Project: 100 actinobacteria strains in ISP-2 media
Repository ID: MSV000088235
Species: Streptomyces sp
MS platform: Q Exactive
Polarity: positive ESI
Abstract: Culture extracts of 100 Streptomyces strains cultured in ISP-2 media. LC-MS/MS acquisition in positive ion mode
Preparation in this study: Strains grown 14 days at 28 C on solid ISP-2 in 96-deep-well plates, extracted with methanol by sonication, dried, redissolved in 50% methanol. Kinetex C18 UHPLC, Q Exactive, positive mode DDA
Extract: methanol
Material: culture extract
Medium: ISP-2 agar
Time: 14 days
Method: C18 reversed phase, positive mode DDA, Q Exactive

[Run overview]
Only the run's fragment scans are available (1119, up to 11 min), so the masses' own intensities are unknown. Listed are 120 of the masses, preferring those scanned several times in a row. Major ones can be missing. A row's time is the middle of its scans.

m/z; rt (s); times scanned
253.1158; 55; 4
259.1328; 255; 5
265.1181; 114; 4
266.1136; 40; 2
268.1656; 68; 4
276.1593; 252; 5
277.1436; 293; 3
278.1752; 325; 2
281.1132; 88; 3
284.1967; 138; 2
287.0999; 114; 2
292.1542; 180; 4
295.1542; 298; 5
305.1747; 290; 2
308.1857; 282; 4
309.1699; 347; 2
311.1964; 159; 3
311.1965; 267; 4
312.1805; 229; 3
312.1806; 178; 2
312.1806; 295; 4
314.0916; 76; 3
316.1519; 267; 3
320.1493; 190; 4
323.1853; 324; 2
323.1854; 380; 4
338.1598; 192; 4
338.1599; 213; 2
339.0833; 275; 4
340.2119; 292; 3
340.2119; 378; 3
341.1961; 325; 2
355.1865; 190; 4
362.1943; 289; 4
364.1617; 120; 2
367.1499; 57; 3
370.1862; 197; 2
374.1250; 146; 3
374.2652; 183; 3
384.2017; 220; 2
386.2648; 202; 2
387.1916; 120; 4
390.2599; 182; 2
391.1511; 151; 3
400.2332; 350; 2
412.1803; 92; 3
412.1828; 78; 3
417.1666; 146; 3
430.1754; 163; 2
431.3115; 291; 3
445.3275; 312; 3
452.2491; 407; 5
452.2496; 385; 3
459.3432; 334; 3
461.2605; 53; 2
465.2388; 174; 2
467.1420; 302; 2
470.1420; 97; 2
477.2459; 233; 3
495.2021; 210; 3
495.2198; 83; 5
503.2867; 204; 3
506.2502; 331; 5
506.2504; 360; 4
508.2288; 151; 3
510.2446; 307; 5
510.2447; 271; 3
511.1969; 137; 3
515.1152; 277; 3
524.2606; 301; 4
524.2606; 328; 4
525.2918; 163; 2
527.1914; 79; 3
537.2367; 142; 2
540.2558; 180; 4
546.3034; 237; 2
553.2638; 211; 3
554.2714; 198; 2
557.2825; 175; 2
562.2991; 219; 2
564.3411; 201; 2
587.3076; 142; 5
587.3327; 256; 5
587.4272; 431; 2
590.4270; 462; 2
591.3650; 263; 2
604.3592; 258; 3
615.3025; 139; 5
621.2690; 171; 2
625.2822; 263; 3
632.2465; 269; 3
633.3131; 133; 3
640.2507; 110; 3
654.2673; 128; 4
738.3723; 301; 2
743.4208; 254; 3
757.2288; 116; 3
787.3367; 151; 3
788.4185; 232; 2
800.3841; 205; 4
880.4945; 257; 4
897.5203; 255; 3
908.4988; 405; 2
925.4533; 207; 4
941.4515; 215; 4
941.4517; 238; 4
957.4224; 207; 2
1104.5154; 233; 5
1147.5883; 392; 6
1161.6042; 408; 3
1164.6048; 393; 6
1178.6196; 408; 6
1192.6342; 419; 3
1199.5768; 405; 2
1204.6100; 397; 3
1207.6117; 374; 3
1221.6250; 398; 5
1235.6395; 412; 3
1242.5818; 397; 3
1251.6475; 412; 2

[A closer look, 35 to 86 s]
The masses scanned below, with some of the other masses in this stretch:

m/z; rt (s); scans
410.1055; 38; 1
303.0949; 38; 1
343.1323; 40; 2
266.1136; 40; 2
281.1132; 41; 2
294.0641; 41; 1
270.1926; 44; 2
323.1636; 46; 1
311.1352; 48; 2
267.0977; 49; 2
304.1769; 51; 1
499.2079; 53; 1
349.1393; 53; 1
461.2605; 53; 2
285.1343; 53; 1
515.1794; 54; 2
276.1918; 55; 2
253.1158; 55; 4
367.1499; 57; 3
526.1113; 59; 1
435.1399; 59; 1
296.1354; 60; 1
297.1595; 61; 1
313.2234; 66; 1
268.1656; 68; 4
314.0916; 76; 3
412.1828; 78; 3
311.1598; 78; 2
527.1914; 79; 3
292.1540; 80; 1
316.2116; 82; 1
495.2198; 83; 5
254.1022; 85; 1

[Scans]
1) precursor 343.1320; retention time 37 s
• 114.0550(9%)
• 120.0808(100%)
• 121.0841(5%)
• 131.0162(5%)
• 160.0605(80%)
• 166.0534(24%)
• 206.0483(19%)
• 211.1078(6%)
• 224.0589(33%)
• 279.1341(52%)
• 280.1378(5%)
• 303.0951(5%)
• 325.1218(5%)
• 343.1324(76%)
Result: C15H23N2O5S+; most likely C15H22N2O5S as [M+H]+. No structure assigned. Class: Peptidomimetics.
Chance of each structure for C15H22N2O5S [M+H]+: CS(=O)CCC(NC(=O)C(O)C(N)Cc1ccccc1)C(=O)O (in silico), p=0.10; none of these, p=0.90
Fragment ions: 114.0550: C5H8NO2+; 120.0808: C8H10N+; 131.0162: C5H7O2S+; 160.0605: C6H10NO4+; 166.0534: C5H12NO3S+; 206.0483: C7H12NO4S+; 211.1078: C10H15N2O3+; 224.0589: C7H14NO5S+; 279.1341: C14H19N2O4+ (CH4OS lost); 325.1218: C15H21N2O4S+ (H2O lost); 343.1324: precursor

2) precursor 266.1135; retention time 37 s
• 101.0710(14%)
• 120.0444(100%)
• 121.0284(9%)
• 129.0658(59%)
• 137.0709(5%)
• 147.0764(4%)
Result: C12H16N3O4+; most likely C12H15N3O4 as [M+H]+. No structure assigned. Class: Carboxylic acids and derivatives.
Chance of each structure for C12H15N3O4 [M+H]+: 5-amino-2-[(4-aminobenzoyl)amino]-5-oxopentanoic acid, NC(=O)CCC(NC(=O)c1ccc(N)cc1)C(=O)O, p=0.17; none of these, p=0.83
Fragment ions: 101.0710: C4H9N2O+; 120.0444: C7H6NO+; 121.0284: C7H5O2+; 129.0658: C5H9N2O2+; 137.0709: C7H9N2O+; 147.0764: C5H11N2O3+

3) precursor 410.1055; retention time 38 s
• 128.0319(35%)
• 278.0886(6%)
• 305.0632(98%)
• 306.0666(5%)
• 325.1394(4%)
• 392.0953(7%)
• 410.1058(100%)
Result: C16H21NNaO10+; most likely C16H21NO10 as [M+Na]+. No structure assigned.
Fragment ions: 128.0319: C3H7NNaO3+; 278.0886: C10H16NO8+; 305.0632: C13H14NaO7+; 392.0953: C16H19NNaO9+ (H2O lost); 410.1058: precursor

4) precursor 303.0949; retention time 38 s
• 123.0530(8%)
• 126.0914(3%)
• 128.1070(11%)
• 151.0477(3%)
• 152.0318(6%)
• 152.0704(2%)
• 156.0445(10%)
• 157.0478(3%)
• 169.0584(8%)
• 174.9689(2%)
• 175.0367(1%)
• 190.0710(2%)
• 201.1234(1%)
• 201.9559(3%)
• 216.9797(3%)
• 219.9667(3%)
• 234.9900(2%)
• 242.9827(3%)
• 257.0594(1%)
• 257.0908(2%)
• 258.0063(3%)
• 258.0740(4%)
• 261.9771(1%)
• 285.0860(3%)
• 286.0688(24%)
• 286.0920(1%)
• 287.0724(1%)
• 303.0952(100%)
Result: C13H16N2NaO5+; most likely C13H16N2O5 as [M+Na]+. No structure assigned. Class: Carboxylic acids and derivatives.
Fragment ions: 123.0530: C4H8N2NaO+; 126.0914: C7H12NO+; 128.1070: C7H14NO+; 151.0477: C5H8N2NaO2+; 152.0318: C5H7NNaO3+; 152.0704: C8H10NO2+; 156.0445: C10H6NO+; 169.0584: C5H10N2NaO3+; 175.0367: C8H8NaO3+; 190.0710: C7H12NO5+; 257.0908: C12H14N2NaO3+ (CH2O2 lost); 258.0740: C12H13NNaO4+ (CH3NO lost); 285.0860: C13H14N2NaO4+ (H2O lost); 286.0688: C13H13NNaO5+ (NH3 lost); 303.0952: precursor

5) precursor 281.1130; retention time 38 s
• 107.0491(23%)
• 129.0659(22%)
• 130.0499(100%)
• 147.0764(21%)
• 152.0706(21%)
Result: Appears at about the same time as scan 4, and together they fit one molecule, C13H16N2O5, as [M+Na]+ there and [M+H]+ here. So this ion is probably C13H17N2O5+.
Fragment ions: 107.0491: C7H7O+; 129.0659: C5H9N2O2+; 130.0499: C5H8NO3+; 147.0764: C5H11N2O3+; 152.0706: C8H10NO2+

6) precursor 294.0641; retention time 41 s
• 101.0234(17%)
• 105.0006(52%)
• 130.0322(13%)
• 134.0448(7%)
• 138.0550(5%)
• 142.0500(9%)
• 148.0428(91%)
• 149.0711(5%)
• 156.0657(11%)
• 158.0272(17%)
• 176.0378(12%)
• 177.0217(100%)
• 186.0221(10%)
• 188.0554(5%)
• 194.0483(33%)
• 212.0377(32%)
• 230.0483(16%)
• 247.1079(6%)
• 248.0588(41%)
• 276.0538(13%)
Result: C10H16NO7S+; most likely C10H15NO7S as [M+H]+. No structure assigned. Class: Carboxylic acids and derivatives.
Chance of each structure for C10H15NO7S [M+H]+: O=C(O)CCSCC(NC(=O)CCC(=O)O)C(=O)O (in silico), p=0.11; NC(CSCCC(=O)OC(=O)CCC(=O)O)C(=O)O (in silico), p=0.03; none of these, p=0.86
Fragment ions: 101.0234: C4H5O3+; 105.0006: C3H5O2S+; 130.0322: C5H8NOS+; 134.0448: C4H8NO4+; 138.0550: C7H8NO2+; 142.0500: C6H8NO3+; 148.0428: C5H10NO2S+; 156.0657: C7H10NO3+; 158.0272: C6H8NO2S+; 176.0378: C6H10NO3S+; 177.0217: C6H9O4S+; 186.0221: C7H8NO3S+; 188.0554: C7H10NO5+; 194.0483: C6H12NO4S+; 212.0377: C9H10NO3S+; 230.0483: C9H12NO4S+ (CH2O2 + H2O lost); 248.0588: C9H14NO5S+ (CH2O2 lost); 276.0538: C10H14NO6S+ (H2O lost)

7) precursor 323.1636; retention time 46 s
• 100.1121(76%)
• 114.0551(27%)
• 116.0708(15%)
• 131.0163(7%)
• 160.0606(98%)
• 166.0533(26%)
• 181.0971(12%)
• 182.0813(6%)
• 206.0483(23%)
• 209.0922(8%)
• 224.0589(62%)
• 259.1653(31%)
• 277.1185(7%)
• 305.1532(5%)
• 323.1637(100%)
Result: Candidate ion formulas, none certain: C13H27N2O5S+ 0.64. If right, neutral C13H26N2O5S, [M+H]+. Assuming C13H27N2O5S+: fragment formulas: 305.1532 C13H25N2O4S+, 259.1653 C12H23N2O4+, 224.0589 C7H14NO5S+, 209.0922 C10H13N2O3+, 206.0483 C7H12NO4S+, 166.0533 C5H12NO3S+, 160.0606 C6H10NO4+, 131.0163 C5H7O2S+, 116.0708 C5H10NO2+, 114.0551 C5H8NO2+, 100.1121 C6H14N+.

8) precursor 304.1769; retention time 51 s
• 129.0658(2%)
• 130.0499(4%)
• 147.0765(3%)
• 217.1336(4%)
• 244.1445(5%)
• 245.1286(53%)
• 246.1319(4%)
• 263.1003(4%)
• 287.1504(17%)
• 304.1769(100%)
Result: C15H22N5O2+; most likely C15H21N5O2 as [M+H]+. No structure assigned. Class: Carboxylic acids and derivatives.
Chance of each structure for C15H21N5O2 [M+H]+: N=C(N)NCCCC1NC(=O)C(Cc2ccccc2)NC1=O, p=0.45; none of these, p=0.55
Fragment ions: 129.0658: C5H9N2O2+; 217.1336: C13H17N2O+ (C2H5N3O lost); 244.1445: C14H18N3O+ (CH4N2O lost); 245.1286: C14H17N2O2+ (CH5N3 lost); 287.1504: C15H19N4O2+ (NH3 lost); 304.1769: precursor

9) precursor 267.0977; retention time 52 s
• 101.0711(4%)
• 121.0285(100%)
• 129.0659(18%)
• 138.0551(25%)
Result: C12H15N2O5+; most likely C12H14N2O5 as [M+H]+. No structure assigned. Class: Carboxylic acids and derivatives.
Fragment ions: 101.0711: C4H9N2O+; 121.0285: C7H5O2+; 129.0659: C5H9N2O2+; 138.0551: C7H8NO2+

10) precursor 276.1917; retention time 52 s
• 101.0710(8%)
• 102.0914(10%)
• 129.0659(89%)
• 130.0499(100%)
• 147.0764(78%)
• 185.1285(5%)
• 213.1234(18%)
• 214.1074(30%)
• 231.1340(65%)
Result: [M+NH4]+ of C12H22N2O4; a weak lead is Gln-C7:0, CCCCCCC(=O)NC(CCC(N)=O)C(=O)O or something close to it. Class: Carboxylic acids and derivatives.
Chance of each structure for C12H22N2O4 [M+NH4]+: Gln-C7:0, CCCCCCC(=O)NC(CCC(N)=O)C(=O)O, p=0.31; none of these, p=0.69
Fragment ions: 101.0710: C4H9N2O+; 102.0914: C5H12NO+; 129.0659: C5H9N2O2+; 130.0499: C5H8NO3+; 147.0764: C5H11N2O3+; 185.1285: C9H17N2O2+ (C3H9NO2 lost); 213.1234: C10H17N2O3+; 231.1340: C10H19N2O4+ (C2H7N lost)

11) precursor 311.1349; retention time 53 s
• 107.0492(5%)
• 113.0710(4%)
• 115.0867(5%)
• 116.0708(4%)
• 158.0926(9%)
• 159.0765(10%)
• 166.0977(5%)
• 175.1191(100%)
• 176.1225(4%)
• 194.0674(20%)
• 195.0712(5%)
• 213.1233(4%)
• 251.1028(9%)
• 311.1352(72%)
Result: C13H19N4O5+; most likely C13H18N4O5 as [M+H]+. No structure assigned. Class: Carboxylic acids and derivatives.
Fragment ions: 107.0492: C7H7O+; 113.0710: C5H9N2O+; 115.0867: C5H11N2O+; 116.0708: C5H10NO2+; 158.0926: C6H12N3O2+; 159.0765: C6H11N2O3+; 166.0977: C8H12N3O+; 175.1191: C6H15N4O2+; 213.1233: C10H17N2O3+ (C3H2N2O2 lost); 251.1028: C12H15N2O4+ (CH4N2O lost); 311.1352: precursor

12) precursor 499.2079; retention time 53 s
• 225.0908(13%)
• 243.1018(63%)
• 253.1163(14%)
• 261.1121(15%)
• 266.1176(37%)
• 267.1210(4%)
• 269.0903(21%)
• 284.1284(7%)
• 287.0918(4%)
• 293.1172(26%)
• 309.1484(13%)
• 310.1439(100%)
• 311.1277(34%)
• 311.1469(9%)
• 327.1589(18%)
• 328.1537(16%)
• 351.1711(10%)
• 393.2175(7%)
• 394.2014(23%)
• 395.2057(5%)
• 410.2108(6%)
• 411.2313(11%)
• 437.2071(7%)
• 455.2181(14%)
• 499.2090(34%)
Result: Losses from the precursor: CO2 to 455.2181. Candidate ion formulas, none certain: C26H31N2O8+ 0.52. Assuming C26H31N2O8+: assigned product ions: 455.2181 C25H31N2O6+, 437.2071 C25H29N2O5+, 394.2014 C24H28NO4+, 393.2175 C24H29N2O3+, 351.1711 C21H23N2O3+, 328.1537 C19H22NO4+, 327.1589 C20H23O4+, 311.1277 C19H19O4+, 310.1439 C19H20NO3+, 309.1484 C20H21O3+, 293.1172 C19H17O3+, 287.0918 C16H15O5+, 284.1284 C17H18NO3+, 266.1176 C17H16NO2+, 261.1121 C15H17O4+, 243.1018 C15H15O3+, 225.0908 C15H13O2+.

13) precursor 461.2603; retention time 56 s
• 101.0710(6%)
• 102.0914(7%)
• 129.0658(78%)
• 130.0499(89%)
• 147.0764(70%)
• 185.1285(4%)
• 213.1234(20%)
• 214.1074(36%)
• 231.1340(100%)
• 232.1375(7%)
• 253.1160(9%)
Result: The ion is C20H37N4O8+. Class: Carboxylic acids and derivatives.
Fragment ions: 101.0710: C4H9N2O+; 102.0914: C5H12NO+; 129.0658: C5H9N2O2+; 130.0499: C5H8NO3+; 147.0764: C5H11N2O3+; 185.1285: C9H17N2O2+; 213.1234: C10H17N2O3+; 214.1074: C10H16NO4+; 231.1340: C10H19N2O4+

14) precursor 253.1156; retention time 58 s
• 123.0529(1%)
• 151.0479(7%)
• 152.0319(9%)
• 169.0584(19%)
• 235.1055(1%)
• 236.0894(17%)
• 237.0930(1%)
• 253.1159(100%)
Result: [M+Na]+ of C10H18N2O4; probably valerylglutamine, CCCCC(=O)NC(CCC(N)=O)C(=O)O or a near isomer. Class: Carboxylic acids and derivatives.
Chance of each structure for C10H18N2O4 [M+Na]+: valerylglutamine, CCCCC(=O)NC(CCC(N)=O)C(=O)O, p=0.33; isovalerylglutamine, CC(C)CC(=O)NC(CCC(N)=O)C(=O)O, p=0.12; none of these, p=0.55
Fragment ions: 123.0529: C4H8N2NaO+; 151.0479: C5H8N2NaO2+; 152.0319: C5H7NNaO3+; 169.0584: C5H10N2NaO3+ (C5H8O lost); 235.1055: C10H16N2NaO3+ (H2O lost); 236.0894: C10H15NNaO4+ (NH3 lost); 253.1159: precursor

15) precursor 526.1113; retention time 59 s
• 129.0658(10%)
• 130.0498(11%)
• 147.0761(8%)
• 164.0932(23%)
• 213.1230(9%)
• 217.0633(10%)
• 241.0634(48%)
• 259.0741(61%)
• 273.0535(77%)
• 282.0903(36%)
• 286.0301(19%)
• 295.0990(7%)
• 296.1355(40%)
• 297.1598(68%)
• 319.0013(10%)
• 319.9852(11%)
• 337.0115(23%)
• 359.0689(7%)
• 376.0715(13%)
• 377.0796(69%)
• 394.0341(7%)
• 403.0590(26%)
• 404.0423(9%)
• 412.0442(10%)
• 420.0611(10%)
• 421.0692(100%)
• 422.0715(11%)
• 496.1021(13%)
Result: Losses from the precursor: CH2O to 496.1021. Small ions: 147.0761 C5H11N2O3+, 130.0498 C5H8NO3+, 129.0658 C5H9N2O2+.

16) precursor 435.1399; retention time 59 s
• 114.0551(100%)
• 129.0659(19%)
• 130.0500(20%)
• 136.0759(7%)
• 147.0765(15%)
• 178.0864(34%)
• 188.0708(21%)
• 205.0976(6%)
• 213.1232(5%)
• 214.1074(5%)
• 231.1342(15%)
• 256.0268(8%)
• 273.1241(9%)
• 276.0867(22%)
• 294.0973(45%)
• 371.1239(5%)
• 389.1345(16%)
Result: Losses from the precursor: CH2O2 to 389.1345. Candidate ion formulas, none certain: C20H23N2O9+ 0.84; C21H27N2O4S2+ 0.11. If right, neutral C20H22N2O9, [M+H]+. Assuming C20H23N2O9+: fragment formulas: 389.1345 C19H21N2O7+, 371.1239 C19H19N2O6+, 294.0973 C14H16NO6+, 276.0867 C14H14NO5+, 273.1241 C15H17N2O3+, 214.1074 C10H16NO4+, 213.1232 C10H17N2O3+, 205.0976 C11H13N2O2+, 188.0708 C11H10NO2+, 178.0864 C10H12NO2+, 147.0765 C5H11N2O3+, 136.0759 C8H10NO+, 130.0500 C5H8NO3+, 129.0659 C5H9N2O2+, 114.0551 C5H8NO2+.

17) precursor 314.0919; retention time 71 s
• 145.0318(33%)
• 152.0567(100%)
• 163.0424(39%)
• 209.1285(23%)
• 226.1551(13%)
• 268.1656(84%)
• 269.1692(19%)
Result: C11H16N5O4S+; most likely C11H15N5O4S as [M+H]+. No structure assigned. Class: 5'-deoxyribonucleosides.
Chance of each structure for C11H15N5O4S [M+H]+: CSCC1OC(n2cnc3c(=O)[nH]c(N)nc32)C(O)C1O, p=0.48; CSCC1OC(n2c(=O)[nH]c3c(N)ncnc32)C(O)C1O, p=0.06; none of these, p=0.46
Fragment ions: 145.0318: C6H9O2S+; 152.0567: C5H6N5O+; 163.0424: C6H11O3S+

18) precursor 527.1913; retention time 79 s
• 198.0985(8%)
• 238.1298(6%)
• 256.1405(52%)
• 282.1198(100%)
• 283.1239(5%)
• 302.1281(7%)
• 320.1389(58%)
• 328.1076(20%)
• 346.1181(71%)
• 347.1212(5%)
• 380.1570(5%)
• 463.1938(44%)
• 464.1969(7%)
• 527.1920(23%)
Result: No annotation.

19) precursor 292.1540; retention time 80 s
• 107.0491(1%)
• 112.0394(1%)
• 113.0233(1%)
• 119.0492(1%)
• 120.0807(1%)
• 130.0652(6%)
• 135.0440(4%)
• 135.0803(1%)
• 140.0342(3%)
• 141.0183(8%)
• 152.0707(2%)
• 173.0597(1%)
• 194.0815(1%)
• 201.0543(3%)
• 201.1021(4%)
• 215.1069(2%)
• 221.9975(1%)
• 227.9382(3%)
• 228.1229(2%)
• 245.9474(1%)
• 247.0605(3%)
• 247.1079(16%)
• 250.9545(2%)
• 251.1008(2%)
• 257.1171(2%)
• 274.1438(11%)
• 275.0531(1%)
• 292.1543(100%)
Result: Best ion formula, uncertain: C16H22NO4+.
Fragment ions: 107.0491: C7H7O+; 112.0394: C5H6NO2+; 113.0233: C5H5O3+; 119.0492: C8H7O+; 120.0807: C8H10N+; 130.0652: C9H8N+; 135.0440: C8H7O2+; 135.0803: C9H11O+; 140.0342: C6H6NO3+; 141.0183: C6H5O4+; 152.0707: C8H10NO2+; 173.0597: C11H9O2+; 194.0815: C10H12NO3+ (C6H10O lost); 215.1069: C14H15O2+ (C2H7NO2 lost); 228.1229: C11H18NO4+ (C5H4 lost); 257.1171: C16H17O3+ (H2O + NH3 lost); 274.1438: C16H20NO3+ (H2O lost); 292.1543: precursor

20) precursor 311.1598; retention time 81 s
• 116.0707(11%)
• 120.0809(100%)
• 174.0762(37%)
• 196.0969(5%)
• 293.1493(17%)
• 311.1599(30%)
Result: C15H23N2O5+; most likely C15H22N2O5 as [M+H]+. No structure assigned.
Fragment ions: 116.0707: C5H10NO2+; 120.0809: C8H10N+; 174.0762: C7H12NO4+; 196.0969: C10H14NO3+; 293.1493: C15H21N2O4+ (H2O lost); 311.1599: precursor

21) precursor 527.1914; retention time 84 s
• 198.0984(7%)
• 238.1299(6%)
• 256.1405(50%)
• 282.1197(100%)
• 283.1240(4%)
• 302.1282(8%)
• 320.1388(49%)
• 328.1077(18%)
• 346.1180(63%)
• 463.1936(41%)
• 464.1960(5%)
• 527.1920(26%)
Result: Unassigned.

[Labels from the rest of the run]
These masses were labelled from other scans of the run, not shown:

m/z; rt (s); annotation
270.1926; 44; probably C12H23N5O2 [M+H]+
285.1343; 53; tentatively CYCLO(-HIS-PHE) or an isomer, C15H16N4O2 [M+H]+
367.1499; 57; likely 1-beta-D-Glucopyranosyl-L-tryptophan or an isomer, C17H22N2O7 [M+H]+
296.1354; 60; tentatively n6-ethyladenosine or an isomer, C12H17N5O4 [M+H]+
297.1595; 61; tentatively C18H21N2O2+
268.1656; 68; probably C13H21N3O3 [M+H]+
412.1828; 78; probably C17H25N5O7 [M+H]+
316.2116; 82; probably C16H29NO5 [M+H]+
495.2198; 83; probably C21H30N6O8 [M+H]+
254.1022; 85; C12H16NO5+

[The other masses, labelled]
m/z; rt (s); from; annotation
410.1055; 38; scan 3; probably C16H21NO10 [M+Na]+
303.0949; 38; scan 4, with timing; probably [M+Na]+ of the molecule that gives 281.1132 (C13H16N2O5)
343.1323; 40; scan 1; probably C15H22N2O5S [M+H]+
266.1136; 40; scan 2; probably C12H15N3O4 [M+H]+
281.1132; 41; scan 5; probably C13H16N2O5 [M+H]+
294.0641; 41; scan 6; probably C10H15NO7S [M+H]+
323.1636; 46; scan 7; unlabelled
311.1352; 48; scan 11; probably C13H18N4O5 [M+H]+
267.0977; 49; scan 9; probably C12H14N2O5 [M+H]+
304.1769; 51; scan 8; probably C15H21N5O2 [M+H]+
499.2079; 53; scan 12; unlabelled
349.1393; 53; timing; probably [M+H-H2O]+ of the molecule that gives 367.1499 (likely 1-beta-D-Glucopyranosyl-L-tryptophan or an isomer)
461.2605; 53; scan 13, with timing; probably [2M+H]+ of the molecule that gives 253.1158 (likely valerylglutamine or an isomer)
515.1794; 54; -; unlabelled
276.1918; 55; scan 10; tentatively Gln-C7:0 or an isomer, C12H22N2O4 [M+NH4]+
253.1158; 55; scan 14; likely valerylglutamine or an isomer, C10H18N2O4 [M+Na]+
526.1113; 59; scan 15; unlabelled
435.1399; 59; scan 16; unlabelled
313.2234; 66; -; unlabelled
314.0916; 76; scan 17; probably C11H15N5O4S [M+H]+
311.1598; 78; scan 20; probably C15H22N2O5 [M+H]+
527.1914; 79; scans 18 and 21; unlabelled
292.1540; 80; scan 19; tentatively C16H22NO4+

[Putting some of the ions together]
- At 41 s, 2 masses probably come from one molecule, C13H16N2O5: 281.1132 [M+H]+ and 303.0949 [M+Na]+.
- At 55 s, 2 masses probably come from one molecule, likely valerylglutamine or an isomer (C10H18N2O4): 253.1158 [M+Na]+ and 461.2605 [2M+H]+.
- At 57 s, 2 masses probably come from one molecule, likely 1-beta-D-Glucopyranosyl-L-tryptophan or an isomer (C17H22N2O7): 367.1499 [M+H]+ and 349.1393 [M+H-H2O]+.